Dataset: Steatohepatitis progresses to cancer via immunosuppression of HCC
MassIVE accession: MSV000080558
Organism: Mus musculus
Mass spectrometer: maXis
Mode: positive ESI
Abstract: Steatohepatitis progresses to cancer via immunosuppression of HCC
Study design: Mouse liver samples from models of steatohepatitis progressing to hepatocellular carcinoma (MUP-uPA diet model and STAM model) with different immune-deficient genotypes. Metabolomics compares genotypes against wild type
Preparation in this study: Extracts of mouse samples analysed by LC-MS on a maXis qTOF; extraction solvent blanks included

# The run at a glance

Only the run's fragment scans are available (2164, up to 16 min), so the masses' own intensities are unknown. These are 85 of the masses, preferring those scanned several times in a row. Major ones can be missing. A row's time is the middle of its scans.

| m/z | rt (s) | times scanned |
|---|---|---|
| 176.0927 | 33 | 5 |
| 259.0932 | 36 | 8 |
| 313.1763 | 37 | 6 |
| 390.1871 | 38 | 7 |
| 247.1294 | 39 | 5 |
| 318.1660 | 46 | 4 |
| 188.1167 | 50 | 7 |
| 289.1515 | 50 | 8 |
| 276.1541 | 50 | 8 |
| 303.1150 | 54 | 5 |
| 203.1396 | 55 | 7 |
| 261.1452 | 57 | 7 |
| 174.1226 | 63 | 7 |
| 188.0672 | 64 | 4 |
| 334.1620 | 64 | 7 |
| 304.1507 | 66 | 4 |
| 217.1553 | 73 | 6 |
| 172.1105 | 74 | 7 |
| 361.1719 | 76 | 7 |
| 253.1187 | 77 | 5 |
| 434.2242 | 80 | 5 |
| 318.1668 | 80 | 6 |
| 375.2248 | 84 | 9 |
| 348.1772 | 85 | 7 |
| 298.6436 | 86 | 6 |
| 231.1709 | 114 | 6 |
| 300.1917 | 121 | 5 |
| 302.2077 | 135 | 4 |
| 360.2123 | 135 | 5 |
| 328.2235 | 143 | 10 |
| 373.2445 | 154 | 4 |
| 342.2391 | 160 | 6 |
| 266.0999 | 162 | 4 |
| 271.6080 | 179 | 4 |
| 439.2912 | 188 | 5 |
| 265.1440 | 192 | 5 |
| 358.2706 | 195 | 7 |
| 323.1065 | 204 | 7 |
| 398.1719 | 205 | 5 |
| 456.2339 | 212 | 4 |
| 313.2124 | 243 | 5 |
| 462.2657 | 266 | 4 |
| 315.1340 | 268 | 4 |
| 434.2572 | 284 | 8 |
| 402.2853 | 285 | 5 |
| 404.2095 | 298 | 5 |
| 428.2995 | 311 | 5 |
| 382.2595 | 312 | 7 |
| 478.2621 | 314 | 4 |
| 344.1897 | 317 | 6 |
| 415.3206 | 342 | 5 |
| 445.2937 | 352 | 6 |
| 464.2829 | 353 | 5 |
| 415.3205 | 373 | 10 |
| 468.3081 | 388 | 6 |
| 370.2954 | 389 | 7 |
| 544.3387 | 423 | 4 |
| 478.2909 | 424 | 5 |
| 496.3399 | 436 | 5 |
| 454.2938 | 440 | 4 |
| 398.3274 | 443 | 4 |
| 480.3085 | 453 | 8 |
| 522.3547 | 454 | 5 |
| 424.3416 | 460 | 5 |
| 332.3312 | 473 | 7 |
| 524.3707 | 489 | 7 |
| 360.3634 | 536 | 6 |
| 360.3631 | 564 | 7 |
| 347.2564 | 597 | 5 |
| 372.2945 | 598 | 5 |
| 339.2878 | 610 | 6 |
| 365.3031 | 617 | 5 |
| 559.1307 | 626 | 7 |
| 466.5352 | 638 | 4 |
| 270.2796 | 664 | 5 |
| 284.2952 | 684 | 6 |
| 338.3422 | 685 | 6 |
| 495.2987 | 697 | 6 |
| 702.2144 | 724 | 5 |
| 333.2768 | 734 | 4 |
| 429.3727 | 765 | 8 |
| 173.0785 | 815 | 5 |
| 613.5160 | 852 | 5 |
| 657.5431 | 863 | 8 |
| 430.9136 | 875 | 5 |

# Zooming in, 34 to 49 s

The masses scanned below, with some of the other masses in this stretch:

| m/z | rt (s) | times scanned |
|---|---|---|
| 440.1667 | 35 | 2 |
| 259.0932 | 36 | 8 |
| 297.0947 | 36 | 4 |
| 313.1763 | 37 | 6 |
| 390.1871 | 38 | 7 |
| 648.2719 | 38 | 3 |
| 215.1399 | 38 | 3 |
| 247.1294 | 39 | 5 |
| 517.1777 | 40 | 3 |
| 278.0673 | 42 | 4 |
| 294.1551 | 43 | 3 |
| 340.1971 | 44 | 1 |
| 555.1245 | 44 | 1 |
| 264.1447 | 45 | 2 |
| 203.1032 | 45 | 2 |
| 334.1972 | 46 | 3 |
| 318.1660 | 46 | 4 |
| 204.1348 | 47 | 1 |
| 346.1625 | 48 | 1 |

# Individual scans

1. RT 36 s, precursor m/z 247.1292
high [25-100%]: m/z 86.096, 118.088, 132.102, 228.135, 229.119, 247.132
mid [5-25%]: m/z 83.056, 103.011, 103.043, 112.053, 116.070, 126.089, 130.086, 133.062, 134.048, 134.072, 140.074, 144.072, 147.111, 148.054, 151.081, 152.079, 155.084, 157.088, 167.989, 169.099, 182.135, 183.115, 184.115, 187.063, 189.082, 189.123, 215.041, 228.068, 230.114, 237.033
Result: Tentative composition C10H19N2O5+. Estimated probability 0.51.
Structure candidates for C10H18N2O5 [M+H]+, most likely first: beta-Aspartylleucine, CC(C)CC(NC(=O)CC(N)C(=O)O)C(=O)O: 0.06 | Ile-Asp, CCC(C)C(N)C(=O)NC(CC(=O)O)C(=O)O: 0.04 | none of these: 0.90
Assigned peaks: 247.132 C10H19N2O5+ precursor | 229.119 C10H17N2O4+ | 189.123 C8H17N2O3+ | 183.115 C9H15N2O2+ | 169.099 C8H13N2O2+ | 157.088 C8H13O3+ | 133.062 C4H9N2O3+ | 132.102 C6H14NO2+ | 130.086 C6H12NO2+ | 118.088 C5H12NO2+ | 116.070 C5H10NO2+ | 86.096 C5H12N+

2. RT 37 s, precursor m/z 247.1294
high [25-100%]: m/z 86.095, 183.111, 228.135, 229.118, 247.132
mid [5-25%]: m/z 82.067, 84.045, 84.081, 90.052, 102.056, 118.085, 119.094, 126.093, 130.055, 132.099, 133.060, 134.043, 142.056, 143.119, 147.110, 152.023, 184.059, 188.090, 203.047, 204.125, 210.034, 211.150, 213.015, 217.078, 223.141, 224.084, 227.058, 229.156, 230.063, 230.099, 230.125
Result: C10H19N2O5+; most likely C10H18N2O5 as [M+H]+. No structure assigned. Estimated probability 0.77.
Structure candidates for C10H18N2O5 [M+H]+, most likely first: Ile-Asp, CCC(C)C(N)C(=O)NC(CC(=O)O)C(=O)O: 0.06 | beta-Aspartylleucine, CC(C)CC(NC(=O)CC(N)C(=O)O)C(=O)O: 0.05 | Leu-Asp, CC(C)CC(N)C(=O)NC(CC(=O)O)C(=O)O: 0.05 | none of these: 0.84
Assigned peaks: 247.132 C10H19N2O5+ precursor | 229.118 C10H17N2O4+ | 204.125 C9H18NO4+ | 188.090 C8H14NO4+ | 183.111 C9H15N2O2+ | 143.119 C7H15N2O+ | 133.060 C4H9N2O3+ | 118.085 C5H12NO2+ | 102.056 C4H8NO2+ | 86.095 C5H12N+ | 84.081 C5H10N+ | 84.045 C4H6NO+

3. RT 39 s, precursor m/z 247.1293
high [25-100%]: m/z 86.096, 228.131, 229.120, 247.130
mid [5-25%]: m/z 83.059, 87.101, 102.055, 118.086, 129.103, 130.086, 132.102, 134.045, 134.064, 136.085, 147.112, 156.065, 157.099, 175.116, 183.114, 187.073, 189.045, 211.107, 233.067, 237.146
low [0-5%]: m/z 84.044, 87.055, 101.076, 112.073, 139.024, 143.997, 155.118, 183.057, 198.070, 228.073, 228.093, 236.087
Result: Tentative composition C10H19N2O5+. Estimated probability 0.58.
Structure candidates for C10H18N2O5 [M+H]+, most likely first: Leu-Asp, CC(C)CC(N)C(=O)NC(CC(=O)O)C(=O)O: 0.13 | Ile-Asp, CCC(C)C(N)C(=O)NC(CC(=O)O)C(=O)O: 0.09 | none of these: 0.78
Assigned peaks: 247.130 C10H19N2O5+ precursor | 229.120 C10H17N2O4+ | 211.107 C10H15N2O3+ | 187.073 C7H11N2O4+ | 183.114 C9H15N2O2+ | 157.099 C7H13N2O2+ | 156.065 C7H10NO3+ | 155.118 C8H15N2O+ | 147.112 C6H15N2O2+ | 134.045 C4H8NO4+ | 132.102 C6H14NO2+ | 130.086 C6H12NO2+ | 129.103 C6H13N2O+ | 118.086 C5H12NO2+ | 102.055 C4H8NO2+ | 87.055 C3H7N2O+ | 86.096 C5H12N+ | 84.044 C4H6NO+ | 83.059 C4H7N2+

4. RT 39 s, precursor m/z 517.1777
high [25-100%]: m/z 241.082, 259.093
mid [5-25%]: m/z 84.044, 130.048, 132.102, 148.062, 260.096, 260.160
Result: Tentative composition C20H29N4O12+. Estimated probability 0.84.
Assigned peaks: 260.160 C11H22N3O4+ | 259.093 C10H15N2O6+ | 241.082 C10H13N2O5+ | 148.062 C5H10NO4+ | 132.102 C6H14NO2+ | 84.044 C4H6NO+

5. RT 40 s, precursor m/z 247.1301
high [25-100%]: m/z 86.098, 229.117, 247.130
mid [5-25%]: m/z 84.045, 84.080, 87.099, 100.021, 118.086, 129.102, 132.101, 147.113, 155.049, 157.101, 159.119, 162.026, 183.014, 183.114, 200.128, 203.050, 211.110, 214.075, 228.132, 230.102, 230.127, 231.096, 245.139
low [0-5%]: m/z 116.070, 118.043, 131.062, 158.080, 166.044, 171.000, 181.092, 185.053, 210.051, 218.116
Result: Tentative composition C10H19N2O5+. Estimated probability 0.58. Likely class: Carboxylic acids and derivatives.
Structure candidates for C10H18N2O5 [M+H]+, most likely first: Ile-Asp, CCC(C)C(N)C(=O)NC(CC(=O)O)C(=O)O: 0.05 | Leu-Asp, CC(C)CC(N)C(=O)NC(CC(=O)O)C(=O)O: 0.04 | beta-Aspartylleucine, CC(C)CC(NC(=O)CC(N)C(=O)O)C(=O)O: 0.03 | none of these: 0.88
Assigned peaks: 247.130 C10H19N2O5+ precursor | 231.096 C9H15N2O5+ | 230.102 C10H16NO5+ | 229.117 C10H17N2O4+ | 211.110 C10H15N2O3+ | 183.114 C9H15N2O2+ | 158.080 C7H12NO3+ | 147.113 C6H15N2O2+ | 132.101 C6H14NO2+ | 131.062 C8H7N2+ | 129.102 C6H13N2O+ | 118.086 C5H12NO2+ | 116.070 C5H10NO2+ | 86.098 C5H12N+ | 84.080 C5H10N+ | 84.045 C4H6NO+

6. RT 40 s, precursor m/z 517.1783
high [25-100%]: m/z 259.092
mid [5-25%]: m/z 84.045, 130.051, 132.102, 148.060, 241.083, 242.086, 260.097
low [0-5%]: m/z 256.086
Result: Tentative composition C20H29N4O12+. Estimated probability 0.84.
Assigned peaks: 259.092 C10H15N2O6+ | 256.086 C17H10N3+ | 241.083 C10H13N2O5+ | 148.060 C5H10NO4+ | 132.102 C6H14NO2+ | 130.051 C5H8NO3+ | 84.045 C4H6NO+

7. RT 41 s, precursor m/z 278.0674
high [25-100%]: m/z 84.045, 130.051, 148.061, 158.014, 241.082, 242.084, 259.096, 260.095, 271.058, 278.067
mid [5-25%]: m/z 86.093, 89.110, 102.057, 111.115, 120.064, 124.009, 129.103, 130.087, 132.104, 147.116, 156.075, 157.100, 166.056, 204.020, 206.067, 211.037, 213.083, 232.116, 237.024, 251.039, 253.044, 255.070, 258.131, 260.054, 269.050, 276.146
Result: Fragments with one fitting formula: 120.064 C4H10NO3+, 111.115 C8H15+.

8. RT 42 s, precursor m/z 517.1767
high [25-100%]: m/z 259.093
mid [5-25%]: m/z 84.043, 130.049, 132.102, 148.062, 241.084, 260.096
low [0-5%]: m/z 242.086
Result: Tentative composition C20H29N4O12+. Estimated probability 0.84.
Assigned peaks: 259.093 C10H15N2O6+ | 241.084 C10H13N2O5+ | 148.062 C5H10NO4+ | 132.102 C6H14NO2+ | 130.049 C5H8NO3+ | 84.043 C4H6NO+

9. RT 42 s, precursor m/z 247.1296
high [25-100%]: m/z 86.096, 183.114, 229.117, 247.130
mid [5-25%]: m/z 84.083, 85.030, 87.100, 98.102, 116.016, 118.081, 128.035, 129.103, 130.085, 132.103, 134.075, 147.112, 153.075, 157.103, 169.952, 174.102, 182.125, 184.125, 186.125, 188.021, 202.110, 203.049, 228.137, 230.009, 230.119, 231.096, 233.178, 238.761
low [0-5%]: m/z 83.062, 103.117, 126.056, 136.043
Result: C10H19N2O5+; most likely C10H18N2O5 as [M+H]+. No structure assigned. This scan alone may not settle the call. Estimated probability 0.77.
Structure candidates for C10H18N2O5 [M+H]+, most likely first: 2-amino-5-[[(1S)-1-carboxybutyl]amino]-5-oxopentanoic acid, CCCC(NC(=O)CCC(N)C(=O)O)C(=O)O: 0.24 | gamma-glutamylvaline, CC(C)C(NC(=O)CCC(N)C(=O)O)C(=O)O: 0.21 | none of these: 0.55
Assigned peaks: 247.130 C10H19N2O5+ precursor | 231.096 C9H15N2O5+ | 229.117 C10H17N2O4+ | 183.114 C9H15N2O2+ | 153.075 C5H13O5+ | 147.112 C6H15N2O2+ | 132.103 C6H14NO2+ | 129.103 C6H13N2O+ | 128.035 C5H6NO3+ | 126.056 C6H8NO2+ | 86.096 C5H12N+ | 85.030 C4H5O2+ | 83.062 C4H7N2+

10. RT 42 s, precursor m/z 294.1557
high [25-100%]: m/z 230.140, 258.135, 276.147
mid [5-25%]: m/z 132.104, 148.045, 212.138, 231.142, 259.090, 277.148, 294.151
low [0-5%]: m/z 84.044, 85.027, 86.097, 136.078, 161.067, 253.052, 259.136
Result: C12H24NO7+; most likely C12H23NO7 as [M+H]+. No structure assigned. Estimated probability 0.80.
Assigned peaks: 276.147 C12H22NO6+ | 258.135 C12H20NO5+ | 230.140 C11H20NO4+ | 86.097 C5H12N+ | 85.027 C4H5O2+ | 84.044 C4H6NO+

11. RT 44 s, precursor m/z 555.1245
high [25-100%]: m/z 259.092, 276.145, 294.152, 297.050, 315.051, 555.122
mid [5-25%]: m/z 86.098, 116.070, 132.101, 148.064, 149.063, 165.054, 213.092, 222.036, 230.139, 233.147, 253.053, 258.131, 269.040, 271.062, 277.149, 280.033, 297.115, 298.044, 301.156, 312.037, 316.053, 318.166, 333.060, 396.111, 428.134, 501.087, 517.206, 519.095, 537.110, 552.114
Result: Fragments with one fitting formula: 116.070 C5H10NO2+, 86.098 C5H12N+. Candidate ion formulas, none certain: C26H23N2O12+, score 0.29.

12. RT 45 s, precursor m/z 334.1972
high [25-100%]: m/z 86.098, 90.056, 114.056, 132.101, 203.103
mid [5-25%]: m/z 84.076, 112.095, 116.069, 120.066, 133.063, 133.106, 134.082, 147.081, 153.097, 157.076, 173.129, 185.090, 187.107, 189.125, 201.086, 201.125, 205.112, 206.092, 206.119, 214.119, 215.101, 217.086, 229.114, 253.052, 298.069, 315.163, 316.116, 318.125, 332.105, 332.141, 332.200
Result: Fragments with one fitting formula: 114.056 C5H8NO2+, 90.056 C3H8NO2+, 86.098 C5H12N+. Possible markers: 86.098 (leucine or isoleucine immonium). Candidate ion formulas, none certain: C14H28N3O6+, score 0.11.

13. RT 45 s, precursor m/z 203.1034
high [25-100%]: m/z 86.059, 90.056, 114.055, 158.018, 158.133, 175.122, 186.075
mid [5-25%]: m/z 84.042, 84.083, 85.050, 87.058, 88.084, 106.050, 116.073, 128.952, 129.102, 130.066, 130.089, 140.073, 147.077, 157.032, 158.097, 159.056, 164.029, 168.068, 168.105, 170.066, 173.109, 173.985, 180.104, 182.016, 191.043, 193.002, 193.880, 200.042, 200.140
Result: Tentative composition C8H15N2O4+. This scan alone may not settle the call.

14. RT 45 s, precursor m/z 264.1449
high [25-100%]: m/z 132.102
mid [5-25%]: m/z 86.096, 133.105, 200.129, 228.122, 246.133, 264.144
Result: C11H22NO6+; most likely C11H21NO6 as [M+H]+. No structure assigned. Estimated probability 0.98.
Structure candidates for C11H21NO6 [M+H]+, most likely first: CC(C)CC(NCC(=O)C(O)C(O)CO)C(=O)O: 0.08 | CC(C)CC(NC1OC(CO)C(O)C1O)C(=O)O (in silico): 0.03 | CC(C)CC(NC(=O)CC(O)C(O)CO)C(=O)O (in silico): 0.03 | none of these: 0.86
Assigned peaks: 264.144 C11H22NO6+ precursor | 246.133 C11H20NO5+ | 228.122 C11H18NO4+ | 200.129 C10H18NO3+ | 132.102 C6H14NO2+ | 86.096 C5H12N+

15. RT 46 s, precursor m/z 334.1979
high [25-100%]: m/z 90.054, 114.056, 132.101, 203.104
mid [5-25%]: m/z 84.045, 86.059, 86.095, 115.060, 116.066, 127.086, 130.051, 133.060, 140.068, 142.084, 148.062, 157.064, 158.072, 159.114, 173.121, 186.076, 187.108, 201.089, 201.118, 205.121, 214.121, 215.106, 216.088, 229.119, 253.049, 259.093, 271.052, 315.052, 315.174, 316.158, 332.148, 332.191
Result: Fragments with one fitting formula: 114.056 C5H8NO2+, 90.054 C3H8NO2+, 86.095 C5H12N+, 86.059 C4H8NO+, 84.045 C4H6NO+. Possible markers: 86.095 (leucine or isoleucine immonium). Candidate ion formulas, none certain: C14H28N3O6+, score 0.13.

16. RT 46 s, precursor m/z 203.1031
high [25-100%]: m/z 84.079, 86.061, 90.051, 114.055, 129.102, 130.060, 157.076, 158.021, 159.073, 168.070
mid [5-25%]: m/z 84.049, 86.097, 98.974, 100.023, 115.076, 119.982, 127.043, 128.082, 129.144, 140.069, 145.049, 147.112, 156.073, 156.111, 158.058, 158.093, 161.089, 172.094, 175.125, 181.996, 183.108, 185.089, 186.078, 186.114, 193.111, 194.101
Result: Tentative composition C8H15N2O4+.

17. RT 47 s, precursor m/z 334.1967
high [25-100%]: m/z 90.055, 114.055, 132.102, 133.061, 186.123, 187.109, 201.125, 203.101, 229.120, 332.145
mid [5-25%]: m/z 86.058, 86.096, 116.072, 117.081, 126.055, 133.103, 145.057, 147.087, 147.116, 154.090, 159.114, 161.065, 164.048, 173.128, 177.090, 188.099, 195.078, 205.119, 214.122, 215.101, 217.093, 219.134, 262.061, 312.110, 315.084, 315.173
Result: Fragments with one fitting formula: 116.072 C5H10NO2+, 90.055 C3H8NO2+, 86.096 C5H12N+. Possible markers: 86.096 (leucine or isoleucine immonium). Candidate ion formulas, none certain: C14H28N3O6+, score 0.14.

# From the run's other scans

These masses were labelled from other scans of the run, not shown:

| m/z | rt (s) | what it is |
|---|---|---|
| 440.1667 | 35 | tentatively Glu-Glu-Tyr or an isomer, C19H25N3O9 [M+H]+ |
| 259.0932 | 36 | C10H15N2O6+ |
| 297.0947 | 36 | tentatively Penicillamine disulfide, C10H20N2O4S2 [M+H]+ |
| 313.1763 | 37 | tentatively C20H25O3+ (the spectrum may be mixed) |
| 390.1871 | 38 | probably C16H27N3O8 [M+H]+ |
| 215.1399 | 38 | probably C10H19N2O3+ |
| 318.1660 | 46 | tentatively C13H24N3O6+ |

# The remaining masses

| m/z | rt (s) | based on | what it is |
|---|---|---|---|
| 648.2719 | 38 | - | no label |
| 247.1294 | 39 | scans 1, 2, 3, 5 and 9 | probably C10H18N2O5 [M+H]+ |
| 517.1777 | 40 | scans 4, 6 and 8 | tentatively C20H29N4O12+ |
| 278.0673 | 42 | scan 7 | no label |
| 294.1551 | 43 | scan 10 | probably C12H23NO7 [M+H]+ |
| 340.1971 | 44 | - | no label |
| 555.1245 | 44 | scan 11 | no label |
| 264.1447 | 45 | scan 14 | probably C11H21NO6 [M+H]+ |
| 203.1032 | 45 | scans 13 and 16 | tentatively C8H15N2O4+ |
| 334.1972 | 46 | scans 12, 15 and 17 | no label |
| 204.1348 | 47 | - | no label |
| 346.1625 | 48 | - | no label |